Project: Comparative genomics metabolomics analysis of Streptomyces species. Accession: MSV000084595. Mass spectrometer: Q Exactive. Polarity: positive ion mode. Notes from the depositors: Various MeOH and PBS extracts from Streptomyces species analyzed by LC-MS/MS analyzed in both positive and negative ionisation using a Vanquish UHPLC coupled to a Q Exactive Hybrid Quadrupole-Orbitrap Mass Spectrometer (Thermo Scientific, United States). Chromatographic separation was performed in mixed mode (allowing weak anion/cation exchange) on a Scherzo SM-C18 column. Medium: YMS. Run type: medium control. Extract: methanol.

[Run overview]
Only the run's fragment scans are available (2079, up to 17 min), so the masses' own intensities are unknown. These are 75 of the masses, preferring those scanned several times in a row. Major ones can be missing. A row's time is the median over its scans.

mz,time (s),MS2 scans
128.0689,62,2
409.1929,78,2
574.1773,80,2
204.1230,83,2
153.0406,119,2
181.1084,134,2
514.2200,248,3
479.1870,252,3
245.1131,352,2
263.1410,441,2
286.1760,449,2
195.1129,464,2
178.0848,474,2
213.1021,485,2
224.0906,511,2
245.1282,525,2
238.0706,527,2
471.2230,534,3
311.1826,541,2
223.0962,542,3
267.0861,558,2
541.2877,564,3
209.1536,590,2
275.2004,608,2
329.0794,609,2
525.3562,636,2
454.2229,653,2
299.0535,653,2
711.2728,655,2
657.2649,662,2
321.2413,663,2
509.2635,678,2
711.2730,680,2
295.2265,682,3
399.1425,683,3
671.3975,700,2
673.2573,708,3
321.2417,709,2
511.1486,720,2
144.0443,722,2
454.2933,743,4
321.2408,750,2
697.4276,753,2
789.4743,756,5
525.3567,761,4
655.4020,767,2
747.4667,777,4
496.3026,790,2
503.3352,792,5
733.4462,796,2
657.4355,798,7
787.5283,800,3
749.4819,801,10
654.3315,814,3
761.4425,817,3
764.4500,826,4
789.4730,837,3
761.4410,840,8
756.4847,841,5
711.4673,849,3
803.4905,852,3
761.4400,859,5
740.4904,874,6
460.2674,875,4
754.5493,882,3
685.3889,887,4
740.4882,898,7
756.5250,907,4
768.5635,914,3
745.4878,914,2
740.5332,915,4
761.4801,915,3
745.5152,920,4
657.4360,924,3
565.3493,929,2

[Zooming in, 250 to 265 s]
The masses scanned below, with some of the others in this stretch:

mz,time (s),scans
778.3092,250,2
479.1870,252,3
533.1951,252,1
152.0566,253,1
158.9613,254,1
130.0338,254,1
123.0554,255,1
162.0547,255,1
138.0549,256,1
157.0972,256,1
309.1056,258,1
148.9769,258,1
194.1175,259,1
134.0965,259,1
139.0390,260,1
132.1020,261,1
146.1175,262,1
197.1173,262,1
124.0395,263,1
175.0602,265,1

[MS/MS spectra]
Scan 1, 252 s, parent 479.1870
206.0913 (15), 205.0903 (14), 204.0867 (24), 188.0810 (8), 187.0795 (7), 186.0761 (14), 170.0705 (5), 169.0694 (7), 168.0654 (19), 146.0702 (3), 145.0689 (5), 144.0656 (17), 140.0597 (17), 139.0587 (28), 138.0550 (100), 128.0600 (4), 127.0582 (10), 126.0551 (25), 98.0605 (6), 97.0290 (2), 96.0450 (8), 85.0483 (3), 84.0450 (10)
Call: [M+H-H2O]+ of C19H32N2O13; probably (NAG)(NAM)-None, CC(=O)NC1C(OC2C(CO)OC(O)C(NC(C)=O)C2OC(C)C(=O)O)OC(CO)C(O)C1O or a near isomer. Confidence 0.78. Class: Organooxygen compounds.
Candidates, with the chance of each: (NAG)(NAM)-None, CC(=O)NC1C(OC2C(CO)OC(O)C(NC(C)=O)C2OC(C)C(=O)O)OC(CO)C(O)C1O as [M+H-H2O]+ 12%; (NAG)(anNAM)-None, CC(=O)NC1C(OC2C3COC(O3)C(NC(C)=O)C2OC(C)C(=O)O)OC(CO)C(O)C1O as [M+H]+ 4%; other 84%
Annotated peaks: m/z 84.0450 C4H6NO+; m/z 96.0450 C5H6NO+; m/z 98.0605 C5H8NO+; m/z 126.0551 C6H8NO2+; m/z 138.0550 C7H8NO2+; m/z 144.0656 C6H10NO3+; m/z 168.0654 C8H10NO3+; m/z 186.0761 C8H12NO4+; m/z 204.0867 C8H14NO5+

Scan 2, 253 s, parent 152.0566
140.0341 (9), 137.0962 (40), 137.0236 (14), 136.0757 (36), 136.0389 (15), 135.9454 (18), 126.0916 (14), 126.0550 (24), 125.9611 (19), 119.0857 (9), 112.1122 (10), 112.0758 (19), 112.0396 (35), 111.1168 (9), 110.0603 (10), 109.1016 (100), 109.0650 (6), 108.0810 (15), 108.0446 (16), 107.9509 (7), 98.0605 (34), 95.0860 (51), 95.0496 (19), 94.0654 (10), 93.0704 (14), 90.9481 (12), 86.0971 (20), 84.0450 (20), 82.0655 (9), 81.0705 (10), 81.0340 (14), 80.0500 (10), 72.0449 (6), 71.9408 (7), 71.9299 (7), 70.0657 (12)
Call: Tentative composition C5H6N5O+. A better scan would help confirm this. Much of the strong signal is not assigned to this ion.

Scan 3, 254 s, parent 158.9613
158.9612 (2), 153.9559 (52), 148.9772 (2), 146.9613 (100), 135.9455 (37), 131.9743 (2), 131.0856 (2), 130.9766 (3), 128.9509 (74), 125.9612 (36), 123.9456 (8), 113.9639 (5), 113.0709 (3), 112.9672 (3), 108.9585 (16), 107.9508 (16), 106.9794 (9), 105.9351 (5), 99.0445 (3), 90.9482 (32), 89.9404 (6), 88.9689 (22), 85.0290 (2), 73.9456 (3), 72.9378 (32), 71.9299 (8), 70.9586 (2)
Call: Likely salt cluster ion. Confidence 0.80.

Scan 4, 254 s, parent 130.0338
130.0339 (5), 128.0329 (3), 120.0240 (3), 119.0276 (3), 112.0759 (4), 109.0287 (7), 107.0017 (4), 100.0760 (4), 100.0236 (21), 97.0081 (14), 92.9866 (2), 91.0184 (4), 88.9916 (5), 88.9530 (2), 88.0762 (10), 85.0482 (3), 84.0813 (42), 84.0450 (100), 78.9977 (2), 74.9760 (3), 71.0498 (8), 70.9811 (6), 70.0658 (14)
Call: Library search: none. No formula scored well. Neutral losses: CH2O to 100.0236. Fragments with one fitting formula: 84.0450 C4H6NO+.

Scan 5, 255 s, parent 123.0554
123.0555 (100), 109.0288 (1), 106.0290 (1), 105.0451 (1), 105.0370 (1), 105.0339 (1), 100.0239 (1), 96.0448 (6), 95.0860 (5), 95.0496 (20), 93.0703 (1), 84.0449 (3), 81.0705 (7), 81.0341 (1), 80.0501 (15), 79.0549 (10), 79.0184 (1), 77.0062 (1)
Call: Likely formula C6H6N2O ([M+H]+, ion C6H7N2O+).

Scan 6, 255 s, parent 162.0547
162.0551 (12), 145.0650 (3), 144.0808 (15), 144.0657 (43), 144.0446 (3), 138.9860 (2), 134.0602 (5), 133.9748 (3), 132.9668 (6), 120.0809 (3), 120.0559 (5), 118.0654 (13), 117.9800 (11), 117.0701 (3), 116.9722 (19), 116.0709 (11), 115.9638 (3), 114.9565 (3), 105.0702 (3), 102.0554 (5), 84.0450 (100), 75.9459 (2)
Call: Composition C9H8NO2+; not identified further.

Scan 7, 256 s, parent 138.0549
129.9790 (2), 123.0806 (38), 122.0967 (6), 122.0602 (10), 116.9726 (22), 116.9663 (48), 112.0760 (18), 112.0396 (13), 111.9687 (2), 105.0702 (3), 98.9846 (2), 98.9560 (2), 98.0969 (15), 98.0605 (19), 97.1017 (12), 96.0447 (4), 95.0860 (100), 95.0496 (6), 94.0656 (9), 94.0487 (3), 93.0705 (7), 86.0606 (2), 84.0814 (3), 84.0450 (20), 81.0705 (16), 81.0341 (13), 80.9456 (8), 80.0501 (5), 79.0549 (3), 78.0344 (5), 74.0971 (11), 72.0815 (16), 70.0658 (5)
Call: Tentative composition C7H8NO2+. Possibly formed in the source. Much of the strong signal is not assigned to this ion.

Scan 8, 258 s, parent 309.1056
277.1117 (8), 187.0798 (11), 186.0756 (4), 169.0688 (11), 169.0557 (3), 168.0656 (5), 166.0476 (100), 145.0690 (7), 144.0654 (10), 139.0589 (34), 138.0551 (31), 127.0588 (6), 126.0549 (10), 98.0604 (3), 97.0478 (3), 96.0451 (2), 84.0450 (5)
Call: Tentative composition C12H18N2NaO6+. This ion alone may not settle the call. Confidence 0.81.
Annotated peaks: m/z 84.0450 C4H6NO+; m/z 126.0549 C6H8NO2+ loss of C6H10NNaO4; m/z 138.0551 C7H8NO2+ loss of C5H10NNaO4; m/z 144.0654 C6H10NO3+ loss of C6H8NNaO3; m/z 166.0476 C6H9NNaO3+ loss of C6H9NO3; m/z 168.0656 C8H10NO3+ loss of C4H8NNaO3; m/z 186.0756 C8H12NO4+ loss of C4H6NNaO2

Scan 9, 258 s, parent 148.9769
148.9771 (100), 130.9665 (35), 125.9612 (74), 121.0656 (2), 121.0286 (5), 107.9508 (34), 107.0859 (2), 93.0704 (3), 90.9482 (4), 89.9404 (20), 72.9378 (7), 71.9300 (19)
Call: Likely inorganic or metal-containing ion. Confidence 0.80.

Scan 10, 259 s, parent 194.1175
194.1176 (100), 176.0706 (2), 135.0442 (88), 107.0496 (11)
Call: [M]+ of C11H16NO2; a weak lead is (4-carboxyphenyl)methyl-trimethylazanium, C[N+](C)(C)Cc1ccc(C(=O)O)cc1 or something close to it. Confidence 0.52.
Candidates for C11H16NO2 [M]+, with the chance of each: (4-carboxyphenyl)methyl-trimethylazanium, C[N+](C)(C)Cc1ccc(C(=O)O)cc1 34%; (3-carboxyphenyl)methyl-trimethylazanium, C[N+](C)(C)Cc1cccc(C(=O)O)c1 6%; other 60%
Annotated peaks: m/z 107.0496 C7H7O+ loss of C4H9NO; m/z 135.0442 C8H7O2+ loss of C3H9N; m/z 194.1176 C11H16NO2+ (precursor)

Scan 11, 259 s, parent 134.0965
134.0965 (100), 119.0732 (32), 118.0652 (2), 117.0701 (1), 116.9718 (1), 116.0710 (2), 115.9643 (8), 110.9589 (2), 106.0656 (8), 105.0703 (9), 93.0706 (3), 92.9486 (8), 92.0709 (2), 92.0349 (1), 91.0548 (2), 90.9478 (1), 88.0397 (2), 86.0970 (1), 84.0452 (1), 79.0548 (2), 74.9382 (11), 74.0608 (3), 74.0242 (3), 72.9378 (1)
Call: [M+H-H2O]+ of C9H13NO, probably Halostachine, CNCC(O)c1ccccc1. Confidence 0.80.
Candidates for C9H13NO [M+H-H2O]+, with the chance of each: Halostachine, CNCC(O)c1ccccc1 80%; other 20%
Annotated peaks: m/z 79.0548 C6H7+ loss of C3H5N; m/z 91.0548 C7H7+ benzyl/tropylium; m/z 93.0706 C7H9+ loss of C2H3N; m/z 105.0703 C8H9+ loss of CH3N; m/z 106.0656 C7H8N+ loss of C2H4; m/z 118.0652 C8H8N+ loss of CH4; m/z 119.0732 C8H9N+•; m/z 134.0965 C9H12N+ (precursor)

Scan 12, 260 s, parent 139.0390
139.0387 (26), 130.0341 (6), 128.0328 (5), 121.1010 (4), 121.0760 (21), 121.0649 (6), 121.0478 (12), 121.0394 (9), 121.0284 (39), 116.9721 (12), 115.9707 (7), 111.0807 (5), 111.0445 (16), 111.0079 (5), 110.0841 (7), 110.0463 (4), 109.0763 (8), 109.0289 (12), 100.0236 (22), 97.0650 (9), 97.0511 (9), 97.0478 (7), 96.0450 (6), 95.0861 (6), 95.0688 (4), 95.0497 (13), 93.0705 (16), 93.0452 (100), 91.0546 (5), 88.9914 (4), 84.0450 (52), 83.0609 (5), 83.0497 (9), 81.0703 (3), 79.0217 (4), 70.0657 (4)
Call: Likely formula C7H6O3 ([M+H]+, ion C7H7O3+).

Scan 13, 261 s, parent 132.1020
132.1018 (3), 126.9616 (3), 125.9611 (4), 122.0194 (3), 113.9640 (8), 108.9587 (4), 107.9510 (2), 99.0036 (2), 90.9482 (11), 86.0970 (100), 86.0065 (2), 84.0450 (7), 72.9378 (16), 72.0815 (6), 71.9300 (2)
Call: [M+H]+ of C6H13NO2; a weak lead is Leucine, CC(C)CC(N)C(=O)O or something close to it. Confidence 0.66. Class: Carboxylic acids and derivatives.
Annotated peaks: m/z 72.0815 C4H10N+ loss of C2H4O2; m/z 84.0450 C4H6NO+; m/z 86.0970 C5H12N+ loss of CH2O2; m/z 132.1018 C6H14NO2+ (precursor)

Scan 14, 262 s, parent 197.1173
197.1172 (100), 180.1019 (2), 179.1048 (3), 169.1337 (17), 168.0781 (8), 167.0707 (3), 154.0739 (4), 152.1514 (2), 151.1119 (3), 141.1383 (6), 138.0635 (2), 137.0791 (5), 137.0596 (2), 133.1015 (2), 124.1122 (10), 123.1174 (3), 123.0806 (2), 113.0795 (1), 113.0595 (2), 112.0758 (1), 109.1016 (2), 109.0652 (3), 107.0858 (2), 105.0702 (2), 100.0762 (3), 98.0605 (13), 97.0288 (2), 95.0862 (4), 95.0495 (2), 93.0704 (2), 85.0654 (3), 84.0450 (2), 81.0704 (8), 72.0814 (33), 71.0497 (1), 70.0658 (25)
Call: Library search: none. No formula scored well. Neutral losses: C2H2O3 to 123.1174. Fragments with one fitting formula: 167.0707 C9H11O3+, 151.1119 C10H15O+, 133.1015 C10H13+, 124.1122 C8H14N+, 123.1174 C9H15+, 109.1016 C8H13+, 109.0652 C7H9O+, 107.0858 C8H11+, 105.0702 C8H9+, 97.0288 C5H5O2+, 95.0862 C7H11+, 95.0495 C6H7O+, 93.0704 C7H9+, 85.0654 C5H9O+, 81.0704 C6H9+.

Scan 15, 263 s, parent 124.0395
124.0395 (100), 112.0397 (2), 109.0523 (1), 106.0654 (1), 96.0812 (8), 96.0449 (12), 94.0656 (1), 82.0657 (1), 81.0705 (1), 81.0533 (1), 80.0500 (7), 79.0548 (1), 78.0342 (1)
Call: Likely formula C6H5NO2 ([M+H]+, ion C6H6NO2+). A better scan would help confirm this. Confidence 0.72.
Candidates for C6H5NO2 [M+H]+, with the chance of each: nicotinic acid, O=C(O)c1cccnc1 37%; Isonicotinic acid, O=C(O)c1ccncc1 4%; other 59%
Annotated peaks: m/z 78.0342 C5H4N+ loss of CH2O2; m/z 80.0500 C5H6N+ loss of CO2; m/z 96.0449 C5H6NO+ loss of CO; m/z 124.0395 C6H6NO2+ (precursor)

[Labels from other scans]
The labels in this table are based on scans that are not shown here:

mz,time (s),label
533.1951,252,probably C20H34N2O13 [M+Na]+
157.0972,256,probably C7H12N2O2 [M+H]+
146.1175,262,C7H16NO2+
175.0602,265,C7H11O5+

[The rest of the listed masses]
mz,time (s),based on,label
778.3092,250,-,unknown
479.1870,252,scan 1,"likely (NAG)(NAM)-None or an isomer, C19H32N2O13 [M+H-H2O]+"
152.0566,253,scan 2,tentatively C5H6N5O+ (the spectrum may be mixed)
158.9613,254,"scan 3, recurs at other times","probably a salt cluster ion (perhaps background, or a peak's tail)"
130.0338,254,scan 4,unknown
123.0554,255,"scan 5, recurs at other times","probably C6H6N2O [M+H]+ (perhaps background, or a peak's tail)"
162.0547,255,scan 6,probably C9H8NO2+
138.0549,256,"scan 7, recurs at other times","tentatively C7H8NO2+ (the spectrum may be mixed) (perhaps background, or a peak's tail)"
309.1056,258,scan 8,tentatively C12H18N2NaO6+
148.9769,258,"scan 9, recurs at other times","probably an inorganic or metal-containing ion (perhaps background, or a peak's tail)"
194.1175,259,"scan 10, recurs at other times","tentatively (4-carboxyphenyl)methyl-trimethylazanium or an isomer, C11H16NO2 [M]+, usually a lab contaminant (perhaps background, or a peak's tail)"
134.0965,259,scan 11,"likely Halostachine, C9H13NO [M+H-H2O]+"
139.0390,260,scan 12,probably C7H6O3 [M+H]+
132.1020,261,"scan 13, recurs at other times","tentatively Leucine or an isomer, C6H13NO2 [M+H]+ (perhaps background, or a peak's tail)"
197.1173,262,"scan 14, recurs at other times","unknown (perhaps background, or a peak's tail)"
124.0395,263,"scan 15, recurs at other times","probably C6H5NO2 [M+H]+ (perhaps background, or a peak's tail)"